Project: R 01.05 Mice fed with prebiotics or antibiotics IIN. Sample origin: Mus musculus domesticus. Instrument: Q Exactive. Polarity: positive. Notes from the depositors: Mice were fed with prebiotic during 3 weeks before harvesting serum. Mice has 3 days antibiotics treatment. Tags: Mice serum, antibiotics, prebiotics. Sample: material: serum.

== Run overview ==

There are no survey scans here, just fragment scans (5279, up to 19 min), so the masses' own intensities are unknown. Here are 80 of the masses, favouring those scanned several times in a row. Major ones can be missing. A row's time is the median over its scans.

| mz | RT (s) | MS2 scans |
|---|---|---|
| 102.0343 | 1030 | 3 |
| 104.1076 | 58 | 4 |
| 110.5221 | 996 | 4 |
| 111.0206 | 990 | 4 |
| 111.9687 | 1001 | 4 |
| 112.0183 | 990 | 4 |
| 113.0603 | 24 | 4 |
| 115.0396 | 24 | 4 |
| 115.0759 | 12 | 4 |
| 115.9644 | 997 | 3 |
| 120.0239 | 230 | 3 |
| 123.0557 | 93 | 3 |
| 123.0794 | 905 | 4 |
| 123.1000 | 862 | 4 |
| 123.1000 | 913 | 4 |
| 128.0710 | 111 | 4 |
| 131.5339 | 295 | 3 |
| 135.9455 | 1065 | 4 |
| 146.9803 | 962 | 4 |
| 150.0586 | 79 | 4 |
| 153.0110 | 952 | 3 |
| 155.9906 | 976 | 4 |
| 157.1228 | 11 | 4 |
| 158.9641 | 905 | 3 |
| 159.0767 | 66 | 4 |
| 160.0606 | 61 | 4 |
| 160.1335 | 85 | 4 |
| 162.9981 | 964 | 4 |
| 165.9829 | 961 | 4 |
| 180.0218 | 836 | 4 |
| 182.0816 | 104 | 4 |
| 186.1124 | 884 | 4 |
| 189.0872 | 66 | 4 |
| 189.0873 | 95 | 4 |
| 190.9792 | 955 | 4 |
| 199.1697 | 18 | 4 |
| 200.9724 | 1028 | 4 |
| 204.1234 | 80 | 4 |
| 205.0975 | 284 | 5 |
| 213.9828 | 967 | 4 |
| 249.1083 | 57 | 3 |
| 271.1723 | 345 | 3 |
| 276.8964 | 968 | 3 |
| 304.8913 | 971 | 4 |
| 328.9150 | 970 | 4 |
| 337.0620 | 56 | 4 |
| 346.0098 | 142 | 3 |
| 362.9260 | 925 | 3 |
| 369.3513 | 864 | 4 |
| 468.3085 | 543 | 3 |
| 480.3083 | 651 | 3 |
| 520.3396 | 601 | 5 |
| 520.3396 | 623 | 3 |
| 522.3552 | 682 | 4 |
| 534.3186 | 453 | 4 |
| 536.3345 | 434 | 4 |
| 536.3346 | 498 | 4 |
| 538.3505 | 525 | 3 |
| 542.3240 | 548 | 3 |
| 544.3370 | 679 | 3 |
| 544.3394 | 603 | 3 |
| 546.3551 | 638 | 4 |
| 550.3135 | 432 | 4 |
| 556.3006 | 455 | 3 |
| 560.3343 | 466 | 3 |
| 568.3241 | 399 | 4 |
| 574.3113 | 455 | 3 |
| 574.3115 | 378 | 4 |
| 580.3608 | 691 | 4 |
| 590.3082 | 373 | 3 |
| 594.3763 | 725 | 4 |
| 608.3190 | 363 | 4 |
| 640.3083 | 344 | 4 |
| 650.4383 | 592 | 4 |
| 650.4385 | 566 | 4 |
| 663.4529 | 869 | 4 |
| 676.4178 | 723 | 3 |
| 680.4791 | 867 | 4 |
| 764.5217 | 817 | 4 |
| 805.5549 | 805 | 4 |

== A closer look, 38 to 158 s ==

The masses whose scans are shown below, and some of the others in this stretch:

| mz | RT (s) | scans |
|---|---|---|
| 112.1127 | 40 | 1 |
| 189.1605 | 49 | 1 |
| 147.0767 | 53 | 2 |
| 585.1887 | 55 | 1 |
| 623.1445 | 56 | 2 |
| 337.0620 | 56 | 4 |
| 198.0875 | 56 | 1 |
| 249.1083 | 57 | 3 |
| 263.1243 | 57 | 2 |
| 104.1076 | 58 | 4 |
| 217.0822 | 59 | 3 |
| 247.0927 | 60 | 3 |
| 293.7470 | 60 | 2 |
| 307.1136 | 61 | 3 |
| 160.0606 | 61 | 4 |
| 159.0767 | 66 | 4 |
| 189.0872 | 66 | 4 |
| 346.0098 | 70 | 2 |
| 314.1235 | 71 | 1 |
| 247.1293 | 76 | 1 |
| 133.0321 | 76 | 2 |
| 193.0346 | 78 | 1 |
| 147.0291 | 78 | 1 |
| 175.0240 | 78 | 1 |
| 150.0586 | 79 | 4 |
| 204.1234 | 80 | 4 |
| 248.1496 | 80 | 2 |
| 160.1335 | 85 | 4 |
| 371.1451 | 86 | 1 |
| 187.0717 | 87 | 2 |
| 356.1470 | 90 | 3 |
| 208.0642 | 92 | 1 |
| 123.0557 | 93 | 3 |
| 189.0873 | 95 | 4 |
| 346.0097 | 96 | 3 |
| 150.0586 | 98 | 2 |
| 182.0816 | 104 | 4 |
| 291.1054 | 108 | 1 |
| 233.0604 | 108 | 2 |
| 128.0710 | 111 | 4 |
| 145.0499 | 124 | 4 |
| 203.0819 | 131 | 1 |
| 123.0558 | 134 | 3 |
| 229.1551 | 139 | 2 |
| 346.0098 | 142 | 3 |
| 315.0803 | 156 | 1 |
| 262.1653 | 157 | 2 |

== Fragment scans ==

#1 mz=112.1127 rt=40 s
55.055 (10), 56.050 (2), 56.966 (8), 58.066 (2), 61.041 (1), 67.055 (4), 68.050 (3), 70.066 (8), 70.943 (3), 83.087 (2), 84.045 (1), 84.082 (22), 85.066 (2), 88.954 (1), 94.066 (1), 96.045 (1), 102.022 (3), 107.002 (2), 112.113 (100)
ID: The ion is C7H14N+. Possibly formed in the source. Confidence 0.91.
Peak formulas, by exact mass:
55.055 C4H7+ (C3H7N lost)
56.050 C3H6N+ (C4H8 lost)
58.066 C3H8N+ (C4H6 lost)
67.055 C5H7+ (C2H7N lost)
68.050 C4H6N+ (C3H8 lost)
70.066 C4H8N+ (C3H6 lost)
83.087 C6H11+ (CH3N lost)
84.082 C5H10N+ (C2H4 lost)
112.113 C7H14N+ (precursor)

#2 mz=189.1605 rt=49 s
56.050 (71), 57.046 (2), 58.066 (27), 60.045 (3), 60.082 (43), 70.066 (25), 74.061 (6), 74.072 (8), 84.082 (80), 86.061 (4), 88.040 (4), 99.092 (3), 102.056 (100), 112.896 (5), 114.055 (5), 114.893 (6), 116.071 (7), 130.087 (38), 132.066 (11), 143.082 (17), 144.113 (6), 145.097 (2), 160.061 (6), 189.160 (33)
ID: The ion is C9H21N2O2+. Confidence 1.00.
Peak formulas, by exact mass:
56.050 C3H6N+
58.066 C3H8N+
60.082 C3H10N+
70.066 C4H8N+
74.061 C3H8NO+
84.082 C5H10N+
86.061 C4H8NO+
88.040 C3H6NO2+
102.056 C4H8NO2+ (C5H13N lost)
116.071 C5H10NO2+ (C4H11N lost)
130.087 C6H12NO2+ (C3H9N lost)
189.160 C9H21N2O2+ (precursor)
Possible structures for C9H20N2O2 [M+H]+ (probability):
Nepsilon,nepsilon,nepsilon-trimethyllysine, C[N+](C)(C)CCCCC(N)C(=O)[O-] (0.24)
other (0.76)

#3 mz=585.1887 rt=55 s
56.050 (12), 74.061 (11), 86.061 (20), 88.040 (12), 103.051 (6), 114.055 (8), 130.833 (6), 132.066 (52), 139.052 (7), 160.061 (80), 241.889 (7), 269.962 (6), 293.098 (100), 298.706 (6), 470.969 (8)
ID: The ion is C20H33N4O16+. Confidence 0.99.
Peak formulas, by exact mass:
56.050 C3H6N+
74.061 C3H8NO+
86.061 C4H8NO+
88.040 C3H6NO2+
103.051 C3H7N2O2+
114.055 C5H8NO2+
132.066 C5H10NO3+
139.052 C6H7N2O2+
160.061 C6H10NO4+
293.098 C10H17N2O8+

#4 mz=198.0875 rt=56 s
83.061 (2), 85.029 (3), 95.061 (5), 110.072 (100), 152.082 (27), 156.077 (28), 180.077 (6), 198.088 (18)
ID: [M+H]+, C8H11N3O3, CC(=O)NC(Cc1cnc[nH]1)C(=O)O, N-Acetylhistidine [level 2] A positional isomer or stereoisomer could give the same spectrum.
Peak formulas, by exact mass:
95.061 C5H7N2+
110.072 C5H8N3+ histidine immonium
152.082 C7H10N3O+ (CH2O2 lost)
156.077 C6H10N3O2+ (C2H2O lost)
180.077 C8H10N3O2+ (H2O lost)
198.088 C8H12N3O3+ (precursor)

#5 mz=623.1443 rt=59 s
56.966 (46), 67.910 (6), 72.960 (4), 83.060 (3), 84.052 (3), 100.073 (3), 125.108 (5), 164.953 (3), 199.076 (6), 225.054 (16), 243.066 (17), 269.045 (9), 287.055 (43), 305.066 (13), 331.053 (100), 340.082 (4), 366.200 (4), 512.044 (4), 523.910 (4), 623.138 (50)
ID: The ion is C20H32KN4O16+. This ion alone may not settle the call. Confidence 0.93.
Peak formulas, by exact mass:
125.108 C7H13N2+
199.076 C13H11O2+

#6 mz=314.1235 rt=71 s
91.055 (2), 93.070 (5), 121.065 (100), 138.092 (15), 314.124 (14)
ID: C14H19NO7, seen as [M+H]+. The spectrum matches Tyramine glucuronide, NCCc1ccc(OC2OC(C(=O)O)C(O)C(O)C2O)cc1 (MSI level 2). Regioisomers cannot be ruled out by MS2.
Peak formulas, by exact mass:
91.055 C7H7+
93.070 C7H9+
121.065 C8H9O+
138.092 C8H12NO+
314.124 C14H20NO7+ (precursor)

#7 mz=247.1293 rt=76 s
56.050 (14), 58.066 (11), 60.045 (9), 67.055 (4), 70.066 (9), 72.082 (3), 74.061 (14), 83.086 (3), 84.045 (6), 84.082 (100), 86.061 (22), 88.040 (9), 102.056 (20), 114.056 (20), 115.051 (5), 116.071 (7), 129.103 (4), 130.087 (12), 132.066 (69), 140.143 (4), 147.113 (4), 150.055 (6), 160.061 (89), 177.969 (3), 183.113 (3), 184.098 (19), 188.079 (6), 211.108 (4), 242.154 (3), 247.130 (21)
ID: The ion is C10H19N2O5+. Confidence 0.96.
Peak formulas, by exact mass:
56.050 C3H6N+
58.066 C3H8N+
60.045 C2H6NO+
70.066 C4H8N+
74.061 C3H8NO+
84.045 C4H6NO+
84.082 C5H10N+
86.061 C4H8NO+
88.040 C3H6NO2+
102.056 C4H8NO2+
114.056 C5H8NO2+
115.051 C4H7N2O2+
116.071 C5H10NO2+
129.103 C6H13N2O+
130.087 C6H12NO2+
132.066 C5H10NO3+
140.143 C9H18N+
150.055 C8H8NO2+
160.061 C6H10NO4+ (C4H9NO lost)
184.098 C9H14NO3+ (CH5NO2 lost)
247.130 C10H19N2O5+ (precursor)

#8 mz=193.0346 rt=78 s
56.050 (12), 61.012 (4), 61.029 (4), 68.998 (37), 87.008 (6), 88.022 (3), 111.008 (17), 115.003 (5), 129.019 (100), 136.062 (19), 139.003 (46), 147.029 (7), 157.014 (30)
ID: Level 2: Citric acid | C6H8O7 | [M+H]+ | OC(=O)CC(O)(CC(=O)O)C(=O)O.
Peak formulas, by exact mass:
68.998 C3HO2+
87.008 C3H3O3+
111.008 C5H3O3+
115.003 C4H3O4+ (C2H6O3 lost)
129.019 C5H5O4+ (CH2O2 + H2O lost)
147.029 C5H7O5+ (CH2O2 lost)
157.014 C6H5O5+ (2 H2O lost)

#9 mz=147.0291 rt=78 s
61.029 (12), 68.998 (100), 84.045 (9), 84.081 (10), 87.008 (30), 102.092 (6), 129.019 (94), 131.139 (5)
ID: The ion is C5H7O5+. Possibly formed in the source. Confidence 1.00.
Peak formulas, by exact mass:
61.029 C2H5O2+ (C3H2O3 lost)
68.998 C3HO2+ (C2H6O3 lost)
87.008 C3H3O3+ (C2H4O2 lost)
129.019 C5H5O4+ (H2O lost)

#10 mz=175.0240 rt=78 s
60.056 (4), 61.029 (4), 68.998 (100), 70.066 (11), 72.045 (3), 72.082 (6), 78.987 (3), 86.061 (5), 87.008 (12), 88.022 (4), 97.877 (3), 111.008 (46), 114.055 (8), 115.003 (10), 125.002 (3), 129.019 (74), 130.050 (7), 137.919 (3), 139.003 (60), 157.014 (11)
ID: Elutes with scan 8, and the two masses fit one molecule, C6H8O7, as [M+H]+ there and [M+H-H2O]+ here. So this ion is probably C6H7O6+.
Peak formulas, by exact mass:
61.029 C2H5O2+
68.998 C3HO2+
87.008 C3H3O3+ (C3H4O3 lost)
111.008 C5H3O3+ (CH2O2 + H2O lost)
115.003 C4H3O4+ (C2H4O2 lost)
129.019 C5H5O4+ (CH2O2 lost)
157.014 C6H5O5+ (H2O lost)

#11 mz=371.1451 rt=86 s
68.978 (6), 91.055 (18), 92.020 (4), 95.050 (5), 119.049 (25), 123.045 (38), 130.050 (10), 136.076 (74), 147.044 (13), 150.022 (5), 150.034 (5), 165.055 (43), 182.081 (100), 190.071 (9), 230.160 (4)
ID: The ion is C16H23N2O8+. This ion alone may not settle the call. Confidence 0.90.
Peak formulas, by exact mass:
91.055 C7H7+
95.050 C6H7O+
119.049 C8H7O+
123.045 C7H7O2+
130.050 C5H8NO3+
136.076 C8H10NO+
147.044 C9H7O2+
165.055 C9H9O3+
182.081 C9H12NO3+
190.071 C7H12NO5+

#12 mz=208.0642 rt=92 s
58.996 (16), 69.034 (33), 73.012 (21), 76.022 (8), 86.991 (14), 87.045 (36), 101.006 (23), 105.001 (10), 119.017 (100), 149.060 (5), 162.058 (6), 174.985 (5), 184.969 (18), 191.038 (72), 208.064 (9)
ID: The ion is C7H14NO4S+. Confidence 1.00. Likely class: Carboxylic acids and derivatives.
Peak formulas, by exact mass:
58.996 C2H3S+
69.034 C4H5O+
73.012 C3H5S+
76.022 C2H6NS+
86.991 C3H3OS+
87.045 C4H7O2+
101.006 C4H5OS+
105.001 C3H5O2S+
119.017 C4H7O2S+ (C3H7NO2 lost)
162.058 C6H12NO2S+ (CH2O2 lost)
191.038 C7H11O4S+ (NH3 lost)
208.064 C7H14NO4S+ (precursor)

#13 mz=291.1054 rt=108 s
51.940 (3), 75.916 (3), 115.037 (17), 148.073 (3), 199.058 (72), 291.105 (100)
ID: Ion formula probably C10H20NaO8+. Confidence 0.88.
Peak formulas, by exact mass:
115.037 C3H8NaO3+
199.058 C7H12NaO5+ (C3H8O3 lost)
291.105 C10H20NaO8+ (precursor)
Possible structures for C10H20O8 [M+Na]+ (probability):
CC1(OCC(O)CO)OC(CO)C(O)C(O)C1O (0.13)
COC1C(O)C(CO)OC(OCC(O)CO)C1O (0.08)
COC1C(CO)OC(OCC(O)CO)C(O)C1O (0.07)
COC1C(OCC(O)CO)OC(CO)C(O)C1O (0.04)
CC1(O)C(O)C(CO)OC(OCC(O)CO)C1O (0.04)
other (0.64)

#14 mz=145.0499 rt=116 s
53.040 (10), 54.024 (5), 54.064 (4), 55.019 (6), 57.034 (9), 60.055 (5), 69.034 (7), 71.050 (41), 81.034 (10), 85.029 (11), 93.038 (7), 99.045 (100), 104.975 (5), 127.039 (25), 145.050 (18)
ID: Level 3: related to the [M+H-H2O]+ ion of Monomethyl glutaric acid, COC(=O)CCCC(=O)O, with +O (+15.9949 Da). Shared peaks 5, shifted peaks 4. That gives C6H9O4+. Probably an extra oxygen (hydroxylated or oxidized form); the site is not known. The formula is firmer than the structure.
Peak formulas, by exact mass:
53.040 C4H5+ (C2H4O4 lost)
55.019 C3H3O+ (C3H6O3 lost)
57.034 C3H5O+ (C3H4O3 lost)
69.034 C4H5O+ (C2H4O3 lost)
71.050 C4H7O+ (C2H2O3 lost)
81.034 C5H5O+ (CH2O2 + H2O lost)
85.029 C4H5O2+ (C2H4O2 lost)
99.045 C5H7O2+ (CH2O2 lost)
127.039 C6H7O3+ (H2O lost)
145.050 C6H9O4+ (precursor)

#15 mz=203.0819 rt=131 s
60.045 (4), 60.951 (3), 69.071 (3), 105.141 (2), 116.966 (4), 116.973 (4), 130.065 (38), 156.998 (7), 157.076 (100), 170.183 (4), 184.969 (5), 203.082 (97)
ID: The ion is C11H11N2O2+. Confidence 1.00.
Peak formulas, by exact mass:
130.065 C9H8N+ (C2H3NO2 lost)
157.076 C10H9N2+ (CH2O2 lost)
203.082 C11H11N2O2+ (precursor)

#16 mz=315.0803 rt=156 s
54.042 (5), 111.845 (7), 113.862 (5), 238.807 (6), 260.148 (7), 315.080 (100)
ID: The ion is C10H16N2NaO8+. This ion alone may not settle the call.

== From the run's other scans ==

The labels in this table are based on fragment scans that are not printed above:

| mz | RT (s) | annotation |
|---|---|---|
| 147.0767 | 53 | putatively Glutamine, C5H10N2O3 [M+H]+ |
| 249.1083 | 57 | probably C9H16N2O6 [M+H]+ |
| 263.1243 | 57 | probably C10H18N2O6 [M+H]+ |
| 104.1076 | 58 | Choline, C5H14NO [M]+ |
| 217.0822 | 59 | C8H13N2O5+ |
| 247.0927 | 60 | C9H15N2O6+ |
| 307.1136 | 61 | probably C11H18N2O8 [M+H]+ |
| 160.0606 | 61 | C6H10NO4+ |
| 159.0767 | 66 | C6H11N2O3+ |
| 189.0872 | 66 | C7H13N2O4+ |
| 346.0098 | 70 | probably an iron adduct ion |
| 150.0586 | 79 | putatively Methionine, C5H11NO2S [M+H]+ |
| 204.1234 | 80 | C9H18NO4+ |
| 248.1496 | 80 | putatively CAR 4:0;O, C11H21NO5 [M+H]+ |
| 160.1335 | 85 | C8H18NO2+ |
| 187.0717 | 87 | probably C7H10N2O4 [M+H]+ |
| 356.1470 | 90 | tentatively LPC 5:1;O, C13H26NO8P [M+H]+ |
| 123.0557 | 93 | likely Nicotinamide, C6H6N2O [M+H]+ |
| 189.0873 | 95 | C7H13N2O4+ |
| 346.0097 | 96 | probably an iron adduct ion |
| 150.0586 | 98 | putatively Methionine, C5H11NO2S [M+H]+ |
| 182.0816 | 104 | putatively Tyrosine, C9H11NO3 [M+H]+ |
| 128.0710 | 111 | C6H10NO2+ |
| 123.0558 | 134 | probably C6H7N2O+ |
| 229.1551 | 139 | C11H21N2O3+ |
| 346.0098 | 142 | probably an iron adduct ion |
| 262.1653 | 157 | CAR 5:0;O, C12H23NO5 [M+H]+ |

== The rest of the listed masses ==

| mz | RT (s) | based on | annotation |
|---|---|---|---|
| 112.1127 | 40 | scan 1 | C7H14N+ |
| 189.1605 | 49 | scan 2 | C9H21N2O2+ |
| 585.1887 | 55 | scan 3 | C20H33N4O16+ |
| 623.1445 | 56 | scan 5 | probably C20H32KN4O16+ |
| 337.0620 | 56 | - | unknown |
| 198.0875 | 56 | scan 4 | putatively N-Acetylhistidine, C8H11N3O3 [M+H]+ |
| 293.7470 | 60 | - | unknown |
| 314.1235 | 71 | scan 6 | putatively Tyramine glucuronide or an isomer, C14H19NO7 [M+H]+ |
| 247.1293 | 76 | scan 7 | C10H19N2O5+ |
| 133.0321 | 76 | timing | probably [M+H-NH3]+ of the molecule that gives 150.0586 (putatively Methionine) |
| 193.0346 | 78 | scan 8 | putatively Citric acid, C6H8O7 [M+H]+ |
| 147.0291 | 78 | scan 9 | C5H7O5+ |
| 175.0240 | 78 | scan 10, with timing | probably [M+H-H2O]+ of the molecule that gives 193.0346 (putatively Citric acid) |
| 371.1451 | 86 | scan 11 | probably C16H23N2O8+ |
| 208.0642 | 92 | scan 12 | C7H14NO4S+ |
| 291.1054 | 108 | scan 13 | tentatively C10H20NaO8+ |
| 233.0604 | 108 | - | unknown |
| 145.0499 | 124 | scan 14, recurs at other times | C6H9O4+ (perhaps background, or a peak's tail) |
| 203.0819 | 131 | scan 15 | C11H11N2O2+ |
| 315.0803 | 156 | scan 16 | probably C10H16N2NaO8+ |

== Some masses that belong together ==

- At 78 s, 2 masses probably come from one molecule, putatively Citric acid (C6H8O7): 193.0346 [M+H]+ and 175.0240 [M+H-H2O]+.
- At 79 s, 2 masses probably come from one molecule, putatively Methionine (C5H11NO2S): 150.0586 [M+H]+ and 133.0321 [M+H-NH3]+.